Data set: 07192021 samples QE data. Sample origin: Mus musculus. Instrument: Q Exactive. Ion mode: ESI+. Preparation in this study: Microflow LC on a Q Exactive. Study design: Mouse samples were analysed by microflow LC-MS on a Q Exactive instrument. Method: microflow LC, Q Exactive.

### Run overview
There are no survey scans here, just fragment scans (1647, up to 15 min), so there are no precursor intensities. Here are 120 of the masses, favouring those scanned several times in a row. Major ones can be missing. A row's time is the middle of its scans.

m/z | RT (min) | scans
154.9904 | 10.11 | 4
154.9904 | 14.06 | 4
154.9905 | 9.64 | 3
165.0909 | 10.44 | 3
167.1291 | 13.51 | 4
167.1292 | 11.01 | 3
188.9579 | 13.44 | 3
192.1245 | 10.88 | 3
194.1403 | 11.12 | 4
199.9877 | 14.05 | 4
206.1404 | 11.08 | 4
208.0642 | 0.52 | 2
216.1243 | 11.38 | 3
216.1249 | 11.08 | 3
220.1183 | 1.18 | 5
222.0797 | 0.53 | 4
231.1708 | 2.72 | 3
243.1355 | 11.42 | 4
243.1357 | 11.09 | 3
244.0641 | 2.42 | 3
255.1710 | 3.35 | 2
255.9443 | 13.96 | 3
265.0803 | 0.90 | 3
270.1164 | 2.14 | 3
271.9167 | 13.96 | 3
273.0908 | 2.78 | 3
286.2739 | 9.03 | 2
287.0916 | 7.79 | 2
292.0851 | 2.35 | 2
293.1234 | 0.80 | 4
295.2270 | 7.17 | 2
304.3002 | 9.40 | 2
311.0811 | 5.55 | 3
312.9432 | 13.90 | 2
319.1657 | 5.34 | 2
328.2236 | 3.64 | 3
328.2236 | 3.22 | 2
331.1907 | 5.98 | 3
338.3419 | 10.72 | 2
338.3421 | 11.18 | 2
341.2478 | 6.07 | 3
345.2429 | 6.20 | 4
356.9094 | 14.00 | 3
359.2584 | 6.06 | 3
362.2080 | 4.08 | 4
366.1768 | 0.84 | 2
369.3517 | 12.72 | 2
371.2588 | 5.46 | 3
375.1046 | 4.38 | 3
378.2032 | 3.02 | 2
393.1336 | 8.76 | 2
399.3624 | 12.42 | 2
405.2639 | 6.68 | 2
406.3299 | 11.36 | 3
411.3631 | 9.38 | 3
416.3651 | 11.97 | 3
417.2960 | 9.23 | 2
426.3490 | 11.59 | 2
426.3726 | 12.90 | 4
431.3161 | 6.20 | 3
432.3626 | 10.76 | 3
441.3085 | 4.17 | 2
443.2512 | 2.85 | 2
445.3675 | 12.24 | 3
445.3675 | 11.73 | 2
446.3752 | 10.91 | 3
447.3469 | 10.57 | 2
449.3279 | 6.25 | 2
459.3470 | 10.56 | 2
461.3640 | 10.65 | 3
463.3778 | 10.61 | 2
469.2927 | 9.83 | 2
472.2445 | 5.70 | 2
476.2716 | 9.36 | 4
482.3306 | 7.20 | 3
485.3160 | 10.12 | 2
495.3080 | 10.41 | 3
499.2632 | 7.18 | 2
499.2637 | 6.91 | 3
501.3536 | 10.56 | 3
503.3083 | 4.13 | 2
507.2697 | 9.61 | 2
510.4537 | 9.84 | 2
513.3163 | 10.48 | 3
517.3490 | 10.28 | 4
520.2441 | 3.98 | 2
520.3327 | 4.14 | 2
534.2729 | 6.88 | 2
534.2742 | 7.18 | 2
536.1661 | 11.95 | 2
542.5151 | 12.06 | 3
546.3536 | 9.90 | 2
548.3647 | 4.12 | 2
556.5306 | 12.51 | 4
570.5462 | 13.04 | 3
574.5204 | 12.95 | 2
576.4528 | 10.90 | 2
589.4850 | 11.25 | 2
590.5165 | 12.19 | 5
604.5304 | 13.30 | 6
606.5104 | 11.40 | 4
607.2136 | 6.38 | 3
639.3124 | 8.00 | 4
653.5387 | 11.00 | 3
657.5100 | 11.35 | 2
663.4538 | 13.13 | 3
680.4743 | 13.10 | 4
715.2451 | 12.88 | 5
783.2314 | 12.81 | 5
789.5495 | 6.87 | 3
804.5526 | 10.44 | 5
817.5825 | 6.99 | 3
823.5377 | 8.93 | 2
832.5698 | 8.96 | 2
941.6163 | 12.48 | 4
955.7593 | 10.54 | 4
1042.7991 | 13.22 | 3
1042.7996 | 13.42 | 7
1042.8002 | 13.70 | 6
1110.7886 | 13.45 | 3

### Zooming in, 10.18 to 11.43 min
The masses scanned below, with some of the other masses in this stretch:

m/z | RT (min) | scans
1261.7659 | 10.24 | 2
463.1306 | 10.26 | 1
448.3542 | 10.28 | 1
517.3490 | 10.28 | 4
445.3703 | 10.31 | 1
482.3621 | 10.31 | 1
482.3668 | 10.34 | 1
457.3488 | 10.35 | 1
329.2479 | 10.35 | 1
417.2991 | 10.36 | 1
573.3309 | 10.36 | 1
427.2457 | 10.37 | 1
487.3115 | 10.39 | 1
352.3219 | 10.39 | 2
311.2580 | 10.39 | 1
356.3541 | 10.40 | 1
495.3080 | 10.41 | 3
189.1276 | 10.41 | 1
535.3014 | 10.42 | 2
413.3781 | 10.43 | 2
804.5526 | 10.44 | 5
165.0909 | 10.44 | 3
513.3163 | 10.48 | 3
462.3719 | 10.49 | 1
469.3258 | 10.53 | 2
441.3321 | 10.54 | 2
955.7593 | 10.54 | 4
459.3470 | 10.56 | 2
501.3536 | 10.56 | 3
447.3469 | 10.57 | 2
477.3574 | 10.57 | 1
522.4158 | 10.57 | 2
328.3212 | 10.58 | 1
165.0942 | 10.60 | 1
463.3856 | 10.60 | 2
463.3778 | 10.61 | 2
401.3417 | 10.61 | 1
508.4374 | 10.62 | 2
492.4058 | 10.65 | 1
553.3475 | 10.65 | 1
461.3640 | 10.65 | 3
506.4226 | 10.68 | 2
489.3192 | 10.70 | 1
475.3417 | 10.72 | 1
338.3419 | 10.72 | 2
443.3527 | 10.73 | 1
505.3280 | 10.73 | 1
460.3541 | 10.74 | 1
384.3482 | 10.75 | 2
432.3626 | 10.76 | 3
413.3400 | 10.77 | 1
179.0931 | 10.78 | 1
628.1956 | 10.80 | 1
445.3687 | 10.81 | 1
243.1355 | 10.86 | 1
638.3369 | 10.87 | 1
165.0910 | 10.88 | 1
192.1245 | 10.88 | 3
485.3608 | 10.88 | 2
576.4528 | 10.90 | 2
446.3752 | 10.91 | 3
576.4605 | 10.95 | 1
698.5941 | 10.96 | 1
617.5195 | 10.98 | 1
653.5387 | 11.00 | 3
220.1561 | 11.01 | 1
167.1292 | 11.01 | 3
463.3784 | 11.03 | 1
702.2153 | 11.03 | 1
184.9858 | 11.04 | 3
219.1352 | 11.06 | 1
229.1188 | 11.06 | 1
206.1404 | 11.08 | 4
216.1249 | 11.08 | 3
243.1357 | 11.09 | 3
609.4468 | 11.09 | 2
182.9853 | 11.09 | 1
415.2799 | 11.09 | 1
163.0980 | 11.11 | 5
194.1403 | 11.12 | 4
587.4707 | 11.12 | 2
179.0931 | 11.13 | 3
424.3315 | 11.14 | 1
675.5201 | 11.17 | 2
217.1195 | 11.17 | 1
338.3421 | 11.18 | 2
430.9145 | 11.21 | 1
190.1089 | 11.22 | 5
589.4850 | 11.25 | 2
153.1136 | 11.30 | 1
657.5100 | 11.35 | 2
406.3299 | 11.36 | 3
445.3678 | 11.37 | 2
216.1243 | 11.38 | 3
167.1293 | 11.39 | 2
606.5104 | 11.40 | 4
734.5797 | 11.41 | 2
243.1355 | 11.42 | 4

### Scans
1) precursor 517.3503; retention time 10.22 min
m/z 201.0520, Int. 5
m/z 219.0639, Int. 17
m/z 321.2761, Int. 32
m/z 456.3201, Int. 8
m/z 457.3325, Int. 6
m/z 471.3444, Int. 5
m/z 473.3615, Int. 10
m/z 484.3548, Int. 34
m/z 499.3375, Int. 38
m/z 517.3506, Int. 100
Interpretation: C29H50NaO6+; most likely C29H50O6 as [M+Na]+. No structure assigned.

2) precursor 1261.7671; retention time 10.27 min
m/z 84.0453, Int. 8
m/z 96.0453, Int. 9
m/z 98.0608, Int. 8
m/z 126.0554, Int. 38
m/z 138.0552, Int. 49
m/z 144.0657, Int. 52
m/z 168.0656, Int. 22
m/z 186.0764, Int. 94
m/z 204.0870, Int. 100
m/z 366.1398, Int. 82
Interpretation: Small ions: 144.0657 C6H10NO3+, 138.0552 C7H8NO2+, 126.0554 C6H8NO2+, 98.0608 C5H8NO+, 96.0453 C5H6NO+, 84.0453 C4H6NO+. No formula scored well. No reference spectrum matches.

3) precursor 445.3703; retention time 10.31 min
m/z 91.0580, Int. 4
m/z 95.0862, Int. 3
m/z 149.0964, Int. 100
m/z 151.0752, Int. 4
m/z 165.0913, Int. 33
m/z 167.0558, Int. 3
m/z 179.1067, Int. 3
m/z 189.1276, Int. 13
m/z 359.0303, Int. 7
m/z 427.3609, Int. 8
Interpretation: C29H49O3+; most likely C29H48O3 as [M+H]+. No structure assigned.
Assigned peaks:
- 149.0964: C10H13O+
- 151.0752: C9H11O2+
- 165.0913: C10H13O2+
- 189.1276: C13H17O+
Chance of each structure for C29H48O3 [M+H]+:
- Cc1c(C)c2c(c(C)c1O)CC(=O)C(C)(CCCC(C)CCCC(C)CCCC(C)C)O2, p=0.06
- Cc1c(C)c2c(c(C)c1O)CCC(C)(CCCC(C)CCCC(C)CCCC(C)C=O)O2 (in silico), p=0.03
- Cc1c(C)c2c(c(C)c1O)CCC(C)(C(=O)CCC(C)CCCC(C)CCCC(C)C)O2 (in silico), p=0.03
- none of these, p=0.88

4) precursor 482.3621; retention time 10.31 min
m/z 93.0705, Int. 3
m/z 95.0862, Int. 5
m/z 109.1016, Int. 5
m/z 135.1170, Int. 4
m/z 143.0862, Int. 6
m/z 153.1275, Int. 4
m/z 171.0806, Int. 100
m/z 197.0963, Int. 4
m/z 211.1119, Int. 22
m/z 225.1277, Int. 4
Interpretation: Tentative composition C31H48NO3+.
Assigned peaks:
- 95.0862: C7H11+
- 109.1016: C8H13+
- 135.1170: C10H15+
- 143.0862: C11H11+
- 171.0806: C12H11O+
- 197.0963: C14H13O+
- 211.1119: C15H15O+

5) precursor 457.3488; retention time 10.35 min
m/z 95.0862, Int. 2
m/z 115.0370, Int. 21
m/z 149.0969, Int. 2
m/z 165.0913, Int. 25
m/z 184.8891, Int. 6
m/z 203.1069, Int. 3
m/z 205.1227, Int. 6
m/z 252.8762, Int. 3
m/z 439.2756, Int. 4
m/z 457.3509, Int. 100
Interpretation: Small ions: 149.0969 C10H13O+, 95.0862 C7H11+. No formula scored well. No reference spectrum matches.

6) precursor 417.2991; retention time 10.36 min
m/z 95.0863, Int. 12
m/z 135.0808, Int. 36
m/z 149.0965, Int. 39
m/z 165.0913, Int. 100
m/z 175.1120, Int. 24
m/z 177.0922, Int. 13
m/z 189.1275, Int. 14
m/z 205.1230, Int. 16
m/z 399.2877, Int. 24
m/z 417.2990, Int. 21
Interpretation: C26H41O4+; most likely C26H40O4 as [M+H]+. No structure assigned. Likely class: Prenol lipids.
Assigned peaks:
- 95.0863: C7H11+
- 135.0808: C9H11O+
- 149.0965: C10H13O+
- 165.0913: C10H13O2+
- 175.1120: C12H15O+
- 177.0922: C11H13O2+
- 189.1275: C13H17O+
- 205.1230: C13H17O2+
- 417.2990: precursor
Chance of each structure for C26H40O4 [M+H]+:
- CC(=CCCCCC(C)C(=O)O)CCCC1(C)CCc2c(C)c(O)c(C)c(C)c2O1, p=0.08
- CC(=CCCC(C)CCCC1(C)CCc2c(C)c(O)c(C)c(C)c2O1)CCC(=O)O (in silico), p=0.05
- none of these, p=0.87

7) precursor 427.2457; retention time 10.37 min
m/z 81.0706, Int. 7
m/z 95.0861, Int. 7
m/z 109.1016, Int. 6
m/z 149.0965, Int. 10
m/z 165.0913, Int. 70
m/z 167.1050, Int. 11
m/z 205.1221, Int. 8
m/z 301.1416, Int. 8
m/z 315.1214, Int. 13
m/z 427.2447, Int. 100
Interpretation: Small ions: 149.0965 C10H13O+, 109.1016 C8H13+, 95.0861 C7H11+, 81.0706 C6H9+. No formula scored well. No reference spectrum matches.

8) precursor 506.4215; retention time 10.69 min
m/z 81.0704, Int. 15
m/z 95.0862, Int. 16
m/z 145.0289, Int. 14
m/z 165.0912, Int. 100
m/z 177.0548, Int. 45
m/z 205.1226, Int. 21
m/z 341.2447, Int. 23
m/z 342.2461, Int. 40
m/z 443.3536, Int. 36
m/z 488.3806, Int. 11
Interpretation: C31H56NO4+; most likely C31H52O4 as [M+NH4]+. No structure assigned.
Assigned peaks:
- 81.0704: C6H9+
- 95.0862: C7H11+
- 145.0289: C9H5O2+
- 165.0912: C10H13O2+
- 177.0548: C10H9O3+
- 205.1226: C13H17O2+
- 443.3536: C29H47O3+
Chance of each structure for C31H52O4 [M+NH4]+:
- CCOC(=O)C(C)CCCC(C)CCCC(C)CCCC1(C)CCc2c(C)c(O)c(C)c(C)c2O1 (in silico), p=0.14
- CC(=O)OC1Cc2c(C)c(O)c(C)c(C)c2OC1(C)CCCC(C)CCCC(C)CCCC(C)C, p=0.04
- alpha-tocopheryloxyacetic acid, Cc1c(C)c2c(c(C)c1OCC(=O)O)CCC(C)(CCCC(C)CCCC(C)CCCC(C)C)O2, p=0.04
- none of these, p=0.78

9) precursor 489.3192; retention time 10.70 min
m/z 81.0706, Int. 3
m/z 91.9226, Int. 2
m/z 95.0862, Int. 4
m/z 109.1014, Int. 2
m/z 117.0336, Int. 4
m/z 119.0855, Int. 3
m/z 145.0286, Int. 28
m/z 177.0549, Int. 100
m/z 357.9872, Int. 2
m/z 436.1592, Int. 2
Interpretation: Tentative composition C29H45O6+. Likely class: Cinnamic acids and derivatives.
Assigned peaks:
- 95.0862: C7H11+
- 117.0336: C8H5O+
- 145.0286: C9H5O2+
- 177.0549: C10H9O3+

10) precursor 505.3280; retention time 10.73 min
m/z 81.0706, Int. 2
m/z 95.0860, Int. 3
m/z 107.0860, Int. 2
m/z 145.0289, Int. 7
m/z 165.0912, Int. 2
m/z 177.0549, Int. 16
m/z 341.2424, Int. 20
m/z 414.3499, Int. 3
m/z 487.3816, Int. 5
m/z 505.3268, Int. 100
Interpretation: Small ions: 107.0860 C8H11+, 95.0860 C7H11+, 81.0706 C6H9+. No formula scored well. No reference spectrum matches.

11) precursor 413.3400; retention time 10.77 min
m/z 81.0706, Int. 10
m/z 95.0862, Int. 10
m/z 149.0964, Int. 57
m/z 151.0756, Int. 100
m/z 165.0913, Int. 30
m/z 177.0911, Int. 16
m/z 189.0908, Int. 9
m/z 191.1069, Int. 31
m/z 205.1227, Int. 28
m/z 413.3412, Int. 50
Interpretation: Tentative formulas, best first: C28H45O2+, score 0.50. Assuming C28H45O2+: assigned product ions: 205.1227 C13H17O2+, 191.1069 C12H15O2+, 189.0908 C12H13O2+, 177.0911 C11H13O2+, 165.0913 C10H13O2+, 151.0756 C9H11O2+, 149.0964 C10H13O+, 95.0862 C7H11+, 81.0706 C6H9+. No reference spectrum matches.

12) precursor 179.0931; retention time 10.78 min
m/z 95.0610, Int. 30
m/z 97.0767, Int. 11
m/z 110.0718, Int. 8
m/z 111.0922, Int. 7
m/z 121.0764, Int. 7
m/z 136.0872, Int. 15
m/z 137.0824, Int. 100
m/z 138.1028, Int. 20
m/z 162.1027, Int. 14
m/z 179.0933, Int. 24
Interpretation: C8H11N4O+; most likely C8H10N4O as [M+H]+. No structure assigned.
Assigned peaks:
- 95.0610: C5H7N2+ (C3H4N2O lost)
- 97.0767: C5H9N2+ (C3H2N2O lost)
- 110.0718: C5H8N3+ (C3H3NO lost)
- 111.0922: C6H11N2+ (C2N2O lost)
- 121.0764: C7H9N2+ (CH2N2O lost)
- 136.0872: C7H10N3+ (HNCO lost)
- 137.0824: C6H9N4+ (C2H2O lost)
- 179.0933: precursor

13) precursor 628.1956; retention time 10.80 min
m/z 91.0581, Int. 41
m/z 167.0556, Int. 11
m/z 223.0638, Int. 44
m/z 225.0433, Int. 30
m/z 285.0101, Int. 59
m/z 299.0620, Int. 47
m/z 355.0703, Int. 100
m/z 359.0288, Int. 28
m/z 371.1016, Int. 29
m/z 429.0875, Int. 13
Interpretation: Likely siloxane background ion.

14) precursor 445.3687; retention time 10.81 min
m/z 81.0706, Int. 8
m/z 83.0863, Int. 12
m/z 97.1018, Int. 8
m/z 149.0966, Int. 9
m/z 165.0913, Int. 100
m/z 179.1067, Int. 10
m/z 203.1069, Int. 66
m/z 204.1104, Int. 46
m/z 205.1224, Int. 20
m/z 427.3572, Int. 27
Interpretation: C29H49O3+; most likely C29H48O3 as [M+H]+. No structure assigned.
Assigned peaks:
- 81.0706: C6H9+
- 83.0863: C6H11+
- 97.1018: C7H13+
- 149.0966: C10H13O+
- 165.0913: C10H13O2+
- 179.1067: C11H15O2+
- 203.1069: C13H15O2+
- 205.1224: C13H17O2+
- 427.3572: C29H47O2+ (H2O lost)
Chance of each structure for C29H48O3 [M+H]+:
- Cc1c(C)c2c(c(C)c1O)CC(=O)C(C)(CCCC(C)CCCC(C)CCCC(C)C)O2, p=0.09
- Cc1c(C)c2c(c(C)c1O)CCC(C)(CCCC(C)CCCC(C)CCCC1(C)CO1)O2 (in silico), p=0.07
- Cc1c(C)c2c(c(C)c1O)CCC(C)(CCCC(C)CCCC(C)CCC1OC1(C)C)O2 (in silico), p=0.03
- none of these, p=0.81

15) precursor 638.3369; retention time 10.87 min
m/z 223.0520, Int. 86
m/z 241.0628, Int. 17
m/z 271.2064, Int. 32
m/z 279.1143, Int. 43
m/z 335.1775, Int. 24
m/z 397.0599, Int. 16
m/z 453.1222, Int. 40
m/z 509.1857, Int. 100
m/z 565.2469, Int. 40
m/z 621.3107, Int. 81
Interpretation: [M+NH4]+ of C33H50O7P2; best candidate, uncertain: CC(C)(C)c1ccc(OP2OCC3(CO2)COP(=O)(Oc2ccc(C(C)(C)C)cc2C(C)(C)C)OC3)c(C(C)(C)C)c1.
Assigned peaks:
- 223.0520: C11H12O3P+
- 241.0628: C11H14O4P+
- 271.2064: C19H27O+
- 279.1143: C15H20O3P+
- 335.1775: C19H28O3P+
- 397.0599: C17H19O7P2+
- 453.1222: C21H27O7P2+ (C12H27N lost)
- 509.1857: C25H35O7P2+ (C8H19N lost)
- 621.3107: C33H51O7P2+ (NH3 lost)
Chance of each structure for C33H50O7P2 [M+NH4]+:
- CC(C)(C)c1ccc(OP2OCC3(CO2)COP(=O)(Oc2ccc(C(C)(C)C)cc2C(C)(C)C)OC3)c(C(C)(C)C)c1, p=0.53
- none of these, p=0.47

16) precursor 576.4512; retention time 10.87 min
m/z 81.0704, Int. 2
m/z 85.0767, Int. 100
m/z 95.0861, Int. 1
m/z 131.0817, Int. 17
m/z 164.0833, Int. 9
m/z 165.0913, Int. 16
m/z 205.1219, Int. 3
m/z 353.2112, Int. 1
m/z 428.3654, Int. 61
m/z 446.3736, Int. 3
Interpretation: Small ions: 131.0817 C5H11N2O2+, 85.0767 C4H9N2+. No formula scored well. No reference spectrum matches.

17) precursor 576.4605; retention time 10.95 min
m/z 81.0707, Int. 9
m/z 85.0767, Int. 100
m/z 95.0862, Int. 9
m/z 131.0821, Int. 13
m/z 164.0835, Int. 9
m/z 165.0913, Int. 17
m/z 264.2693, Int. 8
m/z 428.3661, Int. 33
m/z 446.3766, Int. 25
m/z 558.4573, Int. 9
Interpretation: Small ions: 131.0821 C5H11N2O2+, 95.0862 C7H11+, 85.0767 C4H9N2+, 81.0707 C6H9+. No formula scored well. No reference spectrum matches.

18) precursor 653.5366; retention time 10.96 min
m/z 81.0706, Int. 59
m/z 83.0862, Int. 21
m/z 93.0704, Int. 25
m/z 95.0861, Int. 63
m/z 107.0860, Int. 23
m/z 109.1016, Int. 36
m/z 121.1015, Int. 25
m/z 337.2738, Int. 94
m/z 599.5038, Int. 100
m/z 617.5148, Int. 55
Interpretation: Tentative composition C39H73O7+.
Assigned peaks:
- 81.0706: C6H9+
- 83.0862: C6H11+
- 93.0704: C7H9+
- 95.0861: C7H11+
- 107.0860: C8H11+
- 109.1016: C8H13+
- 121.1015: C9H13+
- 337.2738: C21H37O3+
- 599.5038: C39H67O4+ (3 H2O lost)
- 617.5148: C39H69O5+ (2 H2O lost)

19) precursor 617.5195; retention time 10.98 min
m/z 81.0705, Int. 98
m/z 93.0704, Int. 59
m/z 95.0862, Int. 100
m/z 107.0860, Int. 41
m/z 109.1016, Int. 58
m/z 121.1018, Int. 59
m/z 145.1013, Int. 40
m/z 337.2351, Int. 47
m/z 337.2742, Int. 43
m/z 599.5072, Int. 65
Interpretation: Small ions: 145.1013 C11H13+, 121.1018 C9H13+, 109.1016 C8H13+, 107.0860 C8H11+, 95.0862 C7H11+, 93.0704 C7H9+, 81.0705 C6H9+. No formula scored well. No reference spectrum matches.

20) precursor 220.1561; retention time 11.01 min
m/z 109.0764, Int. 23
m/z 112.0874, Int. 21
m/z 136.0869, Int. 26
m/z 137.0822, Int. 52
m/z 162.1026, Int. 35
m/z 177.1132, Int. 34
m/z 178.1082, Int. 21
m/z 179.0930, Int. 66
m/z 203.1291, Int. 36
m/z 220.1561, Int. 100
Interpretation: Tentative composition C11H18N5+.
Assigned peaks:
- 109.0764: C6H9N2+ (C5H9N3 lost)
- 112.0874: C5H10N3+ (C6H8N2 lost)
- 136.0869: C7H10N3+ (C4H8N2 lost)
- 137.0822: C6H9N4+ (C5H9N lost)
- 162.1026: C9H12N3+ (C2H6N2 lost)
- 203.1291: C11H15N4+ (NH3 lost)
- 220.1561: precursor

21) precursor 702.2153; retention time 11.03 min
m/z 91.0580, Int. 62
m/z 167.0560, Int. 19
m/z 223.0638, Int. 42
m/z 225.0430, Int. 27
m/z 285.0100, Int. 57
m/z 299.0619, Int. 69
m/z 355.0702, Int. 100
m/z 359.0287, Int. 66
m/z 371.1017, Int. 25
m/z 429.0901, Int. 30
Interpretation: Likely siloxane background ion.

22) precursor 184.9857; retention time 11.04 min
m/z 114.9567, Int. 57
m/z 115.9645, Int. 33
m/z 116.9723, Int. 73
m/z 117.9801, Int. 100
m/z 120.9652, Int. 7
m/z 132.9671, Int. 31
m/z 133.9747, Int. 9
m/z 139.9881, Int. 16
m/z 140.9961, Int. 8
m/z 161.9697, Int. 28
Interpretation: Likely inorganic or metal-containing ion.

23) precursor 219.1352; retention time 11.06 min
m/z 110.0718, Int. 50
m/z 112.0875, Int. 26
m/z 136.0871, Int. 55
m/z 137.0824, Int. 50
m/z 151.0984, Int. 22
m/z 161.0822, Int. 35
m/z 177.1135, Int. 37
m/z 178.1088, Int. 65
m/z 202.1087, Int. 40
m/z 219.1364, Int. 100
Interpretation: Tentative composition C10H15N6+.
Assigned peaks:
- 110.0718: C5H8N3+ (C5H7N3 lost)
- 112.0875: C5H10N3+ (C5H5N3 lost)
- 136.0871: C7H10N3+ (C3H5N3 lost)
- 137.0824: C6H9N4+ (C4H6N2 lost)
- 151.0984: C7H11N4+ (C3H4N2 lost)
- 161.0822: C8H9N4+ (C2H6N2 lost)
- 178.1088: C8H12N5+ (C2H3N lost)
- 202.1087: C10H12N5+ (NH3 lost)
- 219.1364: precursor

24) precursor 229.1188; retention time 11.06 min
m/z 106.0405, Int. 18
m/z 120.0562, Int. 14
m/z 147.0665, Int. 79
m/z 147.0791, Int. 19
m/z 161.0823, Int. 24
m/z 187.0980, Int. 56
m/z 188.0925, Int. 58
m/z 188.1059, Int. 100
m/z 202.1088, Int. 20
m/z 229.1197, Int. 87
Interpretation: Tentative composition C11H13N6+.
Assigned peaks:
- 106.0405: C5H4N3+ (C6H9N3 lost)
- 120.0562: C6H6N3+ (C5H7N3 lost)
- 147.0665: C7H7N4+ (C4H6N2 lost)
- 147.0791: C8H9N3+•
- 161.0823: C8H9N4+ (C3H4N2 lost)
- 187.0980: C10H11N4+ (CH2N2 lost)
- 188.1059: C10H12N4+•
- 202.1088: C10H12N5+ (HCN lost)
- 229.1197: precursor

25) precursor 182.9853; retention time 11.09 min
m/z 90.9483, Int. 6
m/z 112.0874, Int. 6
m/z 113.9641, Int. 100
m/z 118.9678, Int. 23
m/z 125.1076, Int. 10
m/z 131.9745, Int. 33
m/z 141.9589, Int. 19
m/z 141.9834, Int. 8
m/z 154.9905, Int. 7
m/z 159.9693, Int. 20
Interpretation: No formula scored well. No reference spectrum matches.

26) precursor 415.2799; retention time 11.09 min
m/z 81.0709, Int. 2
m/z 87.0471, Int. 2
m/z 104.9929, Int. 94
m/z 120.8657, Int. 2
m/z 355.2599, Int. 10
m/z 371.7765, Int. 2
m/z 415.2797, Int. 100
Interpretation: Losses from the precursor: C2H4O2 to 355.2599. Tentative formulas, best first: C21H39N2O6+, score 0.43. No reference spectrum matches.

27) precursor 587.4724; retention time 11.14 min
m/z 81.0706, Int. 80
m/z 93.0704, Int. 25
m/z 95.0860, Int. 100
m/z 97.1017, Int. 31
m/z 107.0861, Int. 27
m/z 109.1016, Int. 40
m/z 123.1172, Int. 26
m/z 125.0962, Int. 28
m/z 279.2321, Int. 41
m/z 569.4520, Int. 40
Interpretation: Small ions: 123.1172 C9H15+, 109.1016 C8H13+, 107.0861 C8H11+, 97.1017 C7H13+, 95.0860 C7H11+, 93.0704 C7H9+, 81.0706 C6H9+. No formula scored well. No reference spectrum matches.

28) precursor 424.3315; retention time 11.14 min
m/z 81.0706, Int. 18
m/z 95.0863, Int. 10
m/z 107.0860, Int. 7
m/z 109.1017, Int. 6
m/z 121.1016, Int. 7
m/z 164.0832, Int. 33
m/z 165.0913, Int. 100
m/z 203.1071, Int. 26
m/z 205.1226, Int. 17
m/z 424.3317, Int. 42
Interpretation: Small ions: 121.1016 C9H13+, 109.1017 C8H13+, 107.0860 C8H11+, 95.0863 C7H11+, 81.0706 C6H9+. No formula scored well. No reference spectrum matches.

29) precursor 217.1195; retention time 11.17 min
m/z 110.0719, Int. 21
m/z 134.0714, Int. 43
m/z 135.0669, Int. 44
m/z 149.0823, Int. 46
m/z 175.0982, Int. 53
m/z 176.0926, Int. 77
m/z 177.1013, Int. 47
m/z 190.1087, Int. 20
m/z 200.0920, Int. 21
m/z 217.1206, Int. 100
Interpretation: Tentative composition C10H13N6+.
Assigned peaks:
- 110.0719: C5H8N3+ (C5H5N3 lost)
- 134.0714: C7H8N3+ (C3H5N3 lost)
- 135.0669: C6H7N4+ (C4H6N2 lost)
- 149.0823: C7H9N4+ (C3H4N2 lost)
- 175.0982: C9H11N4+ (CH2N2 lost)
- 177.1013: C8H11N5+•
- 190.1087: C9H12N5+ (HCN lost)
- 217.1206: precursor

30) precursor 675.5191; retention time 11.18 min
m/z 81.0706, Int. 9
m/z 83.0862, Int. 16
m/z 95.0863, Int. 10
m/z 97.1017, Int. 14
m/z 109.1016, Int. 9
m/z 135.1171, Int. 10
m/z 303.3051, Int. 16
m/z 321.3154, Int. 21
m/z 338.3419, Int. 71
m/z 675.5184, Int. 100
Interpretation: Small ions: 135.1171 C10H15+, 109.1016 C8H13+, 97.1017 C7H13+, 95.0863 C7H11+, 83.0862 C6H11+, 81.0706 C6H9+. No formula scored well. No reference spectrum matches.

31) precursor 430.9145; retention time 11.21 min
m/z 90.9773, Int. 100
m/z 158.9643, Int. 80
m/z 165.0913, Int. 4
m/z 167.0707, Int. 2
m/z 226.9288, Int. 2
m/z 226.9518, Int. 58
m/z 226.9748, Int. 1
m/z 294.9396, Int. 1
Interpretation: Likely salt cluster ion.

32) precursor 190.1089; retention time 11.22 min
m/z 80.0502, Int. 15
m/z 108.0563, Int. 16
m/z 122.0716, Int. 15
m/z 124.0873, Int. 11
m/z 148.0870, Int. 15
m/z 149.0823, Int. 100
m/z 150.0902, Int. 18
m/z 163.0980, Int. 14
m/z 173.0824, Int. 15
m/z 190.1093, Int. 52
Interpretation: Ion formula C9H12N5+; adduct and structure open.
Assigned peaks:
- 80.0502: C5H6N+ (C4H6N4 lost)
- 108.0563: C5H6N3+ (C4H6N2 lost)
- 122.0716: C6H8N3+ (C3H4N2 lost)
- 124.0873: C6H10N3+ (C3H2N2 lost)
- 148.0870: C8H10N3+ (CH2N2 lost)
- 149.0823: C7H9N4+ (C2H3N lost)
- 150.0902: C7H10N4+•
- 163.0980: C8H11N4+ (HCN lost)
- 173.0824: C9H9N4+ (NH3 lost)
- 190.1093: precursor

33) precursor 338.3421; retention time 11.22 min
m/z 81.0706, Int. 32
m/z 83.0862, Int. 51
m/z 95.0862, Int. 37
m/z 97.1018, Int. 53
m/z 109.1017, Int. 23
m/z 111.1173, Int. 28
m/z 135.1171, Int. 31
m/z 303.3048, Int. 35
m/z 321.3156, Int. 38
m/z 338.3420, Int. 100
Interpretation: Ion formula C22H44NO+; adduct and structure open.
Assigned peaks:
- 81.0706: C6H9+
- 83.0862: C6H11+
- 95.0862: C7H11+
- 97.1018: C7H13+
- 109.1017: C8H13+
- 111.1173: C8H15+
- 135.1171: C10H15+
- 303.3048: C22H39+ (H2O + NH3 lost)
- 321.3156: C22H41O+ (NH3 lost)
- 338.3420: precursor

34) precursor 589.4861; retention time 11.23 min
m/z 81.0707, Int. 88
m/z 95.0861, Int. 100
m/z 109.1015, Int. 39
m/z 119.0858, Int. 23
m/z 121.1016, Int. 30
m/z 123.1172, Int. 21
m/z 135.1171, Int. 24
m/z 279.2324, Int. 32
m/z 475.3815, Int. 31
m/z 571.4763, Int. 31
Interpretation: Losses from the precursor: H2O to 571.4763. Small ions: 135.1171 C10H15+, 123.1172 C9H15+, 121.1016 C9H13+, 119.0858 C9H11+, 109.1015 C8H13+, 95.0861 C7H11+, 81.0707 C6H9+. Tentative formulas, best first: C34H69O5S+, score 0.24; C36H66N2O2P+, score 0.23. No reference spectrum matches.

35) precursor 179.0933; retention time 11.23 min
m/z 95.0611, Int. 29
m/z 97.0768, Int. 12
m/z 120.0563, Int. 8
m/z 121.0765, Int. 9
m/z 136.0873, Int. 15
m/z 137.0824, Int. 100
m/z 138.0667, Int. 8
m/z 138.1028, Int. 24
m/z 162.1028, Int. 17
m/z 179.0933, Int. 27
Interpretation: Ion formula C8H11N4O+; adduct and structure open.
Assigned peaks:
- 95.0611: C5H7N2+ (C3H4N2O lost)
- 97.0768: C5H9N2+ (C3H2N2O lost)
- 120.0563: C6H6N3+ (C2H5NO lost)
- 121.0765: C7H9N2+ (CH2N2O lost)
- 136.0873: C7H10N3+ (HNCO lost)
- 137.0824: C6H9N4+ (C2H2O lost)
- 138.0667: C6H8N3O+ (C2H3N lost)
- 179.0933: precursor

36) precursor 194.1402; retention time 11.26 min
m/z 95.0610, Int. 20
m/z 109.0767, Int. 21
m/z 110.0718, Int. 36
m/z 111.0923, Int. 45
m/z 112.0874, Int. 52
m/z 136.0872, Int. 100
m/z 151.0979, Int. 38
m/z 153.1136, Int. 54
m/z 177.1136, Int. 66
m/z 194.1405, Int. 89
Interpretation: Ion formula C9H16N5+; adduct and structure open.
Assigned peaks:
- 95.0610: C5H7N2+ (C4H9N3 lost)
- 109.0767: C6H9N2+ (C3H7N3 lost)
- 110.0718: C5H8N3+ (C4H8N2 lost)
- 111.0923: C6H11N2+ (C3H5N3 lost)
- 112.0874: C5H10N3+ (C4H6N2 lost)
- 136.0872: C7H10N3+ (C2H6N2 lost)
- 151.0979: C7H11N4+ (C2H5N lost)
- 153.1136: C7H13N4+ (C2H3N lost)
- 194.1405: precursor

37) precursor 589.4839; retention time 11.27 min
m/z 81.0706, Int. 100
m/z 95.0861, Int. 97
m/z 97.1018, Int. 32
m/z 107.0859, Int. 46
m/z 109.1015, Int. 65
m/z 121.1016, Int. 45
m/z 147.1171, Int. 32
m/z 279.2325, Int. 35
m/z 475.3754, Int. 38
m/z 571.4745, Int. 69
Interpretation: Tentative composition C37H65O5+. This ion alone may not settle the call.
Assigned peaks:
- 81.0706: C6H9+
- 95.0861: C7H11+
- 97.1018: C7H13+
- 107.0859: C8H11+
- 109.1015: C8H13+
- 121.1016: C9H13+
- 147.1171: C11H15+
- 279.2325: C18H31O2+
- 571.4745: C37H63O4+ (H2O lost)

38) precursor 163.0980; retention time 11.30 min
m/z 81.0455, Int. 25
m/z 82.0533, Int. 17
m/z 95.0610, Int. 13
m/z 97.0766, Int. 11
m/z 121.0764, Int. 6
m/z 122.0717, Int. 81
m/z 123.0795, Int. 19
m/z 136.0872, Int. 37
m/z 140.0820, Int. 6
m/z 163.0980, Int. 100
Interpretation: Ion formula C8H11N4+; adduct and structure open.
Assigned peaks:
- 81.0455: C4H5N2+ (C4H6N2 lost)
- 95.0610: C5H7N2+ (C3H4N2 lost)
- 97.0766: C5H9N2+ (C3H2N2 lost)
- 121.0764: C7H9N2+ (CH2N2 lost)
- 122.0717: C6H8N3+ (C2H3N lost)
- 123.0795: C6H9N3+•
- 136.0872: C7H10N3+ (HCN lost)
- 163.0980: precursor

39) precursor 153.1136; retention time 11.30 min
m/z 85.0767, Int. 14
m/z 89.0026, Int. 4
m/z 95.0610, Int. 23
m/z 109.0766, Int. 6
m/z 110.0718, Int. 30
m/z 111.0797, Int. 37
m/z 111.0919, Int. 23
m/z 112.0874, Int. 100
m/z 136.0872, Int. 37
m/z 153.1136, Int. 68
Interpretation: Ion formula C7H13N4+; adduct and structure open.
Assigned peaks:
- 85.0767: C4H9N2+ (C3H4N2 lost)
- 95.0610: C5H7N2+ (C2H6N2 lost)
- 109.0766: C6H9N2+ (CH4N2 lost)
- 110.0718: C5H8N3+ (C2H5N lost)
- 111.0919: C6H11N2+ (CH2N2 lost)
- 112.0874: C5H10N3+ (C2H3N lost)
- 136.0872: C7H10N3+ (NH3 lost)
- 153.1136: precursor

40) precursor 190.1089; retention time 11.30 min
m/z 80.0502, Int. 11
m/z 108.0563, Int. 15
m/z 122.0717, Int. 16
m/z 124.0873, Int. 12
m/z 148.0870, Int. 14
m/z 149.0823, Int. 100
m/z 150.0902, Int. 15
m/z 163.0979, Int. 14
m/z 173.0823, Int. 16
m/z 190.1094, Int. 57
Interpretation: Ion formula C9H12N5+; adduct and structure open.
Assigned peaks:
- 80.0502: C5H6N+ (C4H6N4 lost)
- 108.0563: C5H6N3+ (C4H6N2 lost)
- 122.0717: C6H8N3+ (C3H4N2 lost)
- 124.0873: C6H10N3+ (C3H2N2 lost)
- 148.0870: C8H10N3+ (CH2N2 lost)
- 149.0823: C7H9N4+ (C2H3N lost)
- 150.0902: C7H10N4+•
- 163.0979: C8H11N4+ (HCN lost)
- 173.0823: C9H9N4+ (NH3 lost)
- 190.1094: precursor

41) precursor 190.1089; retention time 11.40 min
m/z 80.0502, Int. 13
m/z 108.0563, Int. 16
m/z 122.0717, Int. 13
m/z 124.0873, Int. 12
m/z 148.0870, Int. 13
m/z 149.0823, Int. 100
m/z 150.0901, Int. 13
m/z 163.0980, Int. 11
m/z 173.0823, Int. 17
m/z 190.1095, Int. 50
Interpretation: Ion formula C9H12N5+; adduct and structure open.
Assigned peaks:
- 80.0502: C5H6N+ (C4H6N4 lost)
- 108.0563: C5H6N3+ (C4H6N2 lost)
- 122.0717: C6H8N3+ (C3H4N2 lost)
- 124.0873: C6H10N3+ (C3H2N2 lost)
- 148.0870: C8H10N3+ (CH2N2 lost)
- 149.0823: C7H9N4+ (C2H3N lost)
- 150.0901: C7H10N4+•
- 163.0980: C8H11N4+ (HCN lost)
- 173.0823: C9H9N4+ (NH3 lost)
- 190.1095: precursor

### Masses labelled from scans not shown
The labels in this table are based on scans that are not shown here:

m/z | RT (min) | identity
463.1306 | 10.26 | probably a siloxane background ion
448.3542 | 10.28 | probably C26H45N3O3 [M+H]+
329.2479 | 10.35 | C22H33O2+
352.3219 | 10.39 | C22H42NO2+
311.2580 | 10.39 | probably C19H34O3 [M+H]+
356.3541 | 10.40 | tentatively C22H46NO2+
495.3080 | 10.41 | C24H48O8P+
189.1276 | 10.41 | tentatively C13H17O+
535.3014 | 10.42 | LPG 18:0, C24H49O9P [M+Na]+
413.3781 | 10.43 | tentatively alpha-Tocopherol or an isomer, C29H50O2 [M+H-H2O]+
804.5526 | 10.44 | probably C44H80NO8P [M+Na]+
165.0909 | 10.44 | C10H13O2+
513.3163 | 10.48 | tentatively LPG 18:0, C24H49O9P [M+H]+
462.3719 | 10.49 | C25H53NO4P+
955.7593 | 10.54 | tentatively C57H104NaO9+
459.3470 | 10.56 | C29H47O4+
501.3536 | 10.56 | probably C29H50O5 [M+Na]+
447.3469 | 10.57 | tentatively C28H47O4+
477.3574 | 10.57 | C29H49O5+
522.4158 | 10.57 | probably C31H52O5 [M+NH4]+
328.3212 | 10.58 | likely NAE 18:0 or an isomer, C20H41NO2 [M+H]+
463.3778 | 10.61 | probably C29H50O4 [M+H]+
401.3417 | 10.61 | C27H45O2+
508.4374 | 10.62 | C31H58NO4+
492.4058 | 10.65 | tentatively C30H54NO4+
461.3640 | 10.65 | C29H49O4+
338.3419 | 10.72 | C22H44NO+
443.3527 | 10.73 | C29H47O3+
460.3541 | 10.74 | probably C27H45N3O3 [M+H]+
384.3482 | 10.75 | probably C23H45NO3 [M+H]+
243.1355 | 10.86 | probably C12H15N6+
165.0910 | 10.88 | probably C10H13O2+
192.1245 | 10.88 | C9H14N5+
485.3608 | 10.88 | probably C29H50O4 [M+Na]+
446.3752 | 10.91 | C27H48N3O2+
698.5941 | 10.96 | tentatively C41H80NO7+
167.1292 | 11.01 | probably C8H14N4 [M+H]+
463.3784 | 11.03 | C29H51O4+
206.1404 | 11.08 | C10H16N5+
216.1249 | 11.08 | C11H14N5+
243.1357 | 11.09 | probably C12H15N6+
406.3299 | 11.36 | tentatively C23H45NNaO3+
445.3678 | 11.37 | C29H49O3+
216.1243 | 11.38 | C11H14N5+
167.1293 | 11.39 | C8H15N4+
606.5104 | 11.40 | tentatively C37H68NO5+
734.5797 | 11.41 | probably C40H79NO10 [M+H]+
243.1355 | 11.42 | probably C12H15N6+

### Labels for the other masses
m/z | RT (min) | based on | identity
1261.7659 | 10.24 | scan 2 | no label
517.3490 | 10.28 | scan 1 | probably C29H50O6 [M+Na]+
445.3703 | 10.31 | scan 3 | probably C29H48O3 [M+H]+
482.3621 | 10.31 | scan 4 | tentatively C31H48NO3+
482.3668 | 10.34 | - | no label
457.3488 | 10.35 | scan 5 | no label
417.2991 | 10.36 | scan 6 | probably C26H40O4 [M+H]+
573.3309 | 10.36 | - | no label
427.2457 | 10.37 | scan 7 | no label
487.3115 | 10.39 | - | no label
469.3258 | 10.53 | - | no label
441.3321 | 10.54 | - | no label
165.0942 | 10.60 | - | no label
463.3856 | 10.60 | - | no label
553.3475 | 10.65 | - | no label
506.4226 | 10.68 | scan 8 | probably C31H52O4 [M+NH4]+
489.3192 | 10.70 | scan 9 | tentatively C29H45O6+
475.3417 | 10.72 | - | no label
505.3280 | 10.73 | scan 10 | no label
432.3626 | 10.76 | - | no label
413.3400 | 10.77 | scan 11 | no label
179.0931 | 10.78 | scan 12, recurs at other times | probably C8H10N4O [M+H]+ (perhaps background, or a peak's tail)
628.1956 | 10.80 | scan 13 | probably a siloxane background ion
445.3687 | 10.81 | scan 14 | probably C29H48O3 [M+H]+
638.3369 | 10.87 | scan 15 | tentatively CC(C)(C)c1ccc(OP2OCC3(CO2)COP(=O)(Oc2ccc(C(C)(C)C)cc2C(C)(C)C)OC3)c(C(C)(C)C)c1, C33H50O7P2 [M+NH4]+, usually a lab contaminant
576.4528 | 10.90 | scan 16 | no label
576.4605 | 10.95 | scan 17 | no label
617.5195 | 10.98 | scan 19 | no label
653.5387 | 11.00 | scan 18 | tentatively C39H73O7+
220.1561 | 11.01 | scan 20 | tentatively C11H18N5+
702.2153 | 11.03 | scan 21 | probably a siloxane background ion
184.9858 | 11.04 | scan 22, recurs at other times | probably an inorganic or metal-containing ion (perhaps background, or a peak's tail)
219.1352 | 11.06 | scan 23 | tentatively C10H15N6+
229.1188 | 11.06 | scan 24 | tentatively C11H13N6+
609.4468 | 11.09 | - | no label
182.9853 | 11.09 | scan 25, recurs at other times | no label (perhaps background, or a peak's tail)
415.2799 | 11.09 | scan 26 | no label
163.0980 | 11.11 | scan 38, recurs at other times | C8H11N4+ (perhaps background, or a peak's tail)
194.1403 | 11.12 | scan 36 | C9H16N5+
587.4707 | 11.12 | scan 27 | no label
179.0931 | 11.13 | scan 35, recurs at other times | C8H11N4O+ (perhaps background, or a peak's tail)
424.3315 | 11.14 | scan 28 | no label
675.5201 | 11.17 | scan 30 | no label
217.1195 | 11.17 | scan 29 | tentatively C10H13N6+
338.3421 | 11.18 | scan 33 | C22H44NO+
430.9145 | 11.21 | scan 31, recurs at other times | probably a salt cluster ion (perhaps background, or a peak's tail)
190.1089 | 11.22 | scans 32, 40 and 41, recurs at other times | C9H12N5+ (perhaps background, or a peak's tail)
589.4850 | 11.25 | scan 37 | tentatively C37H65O5+
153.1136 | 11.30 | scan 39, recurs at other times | C7H13N4+ (perhaps background, or a peak's tail)
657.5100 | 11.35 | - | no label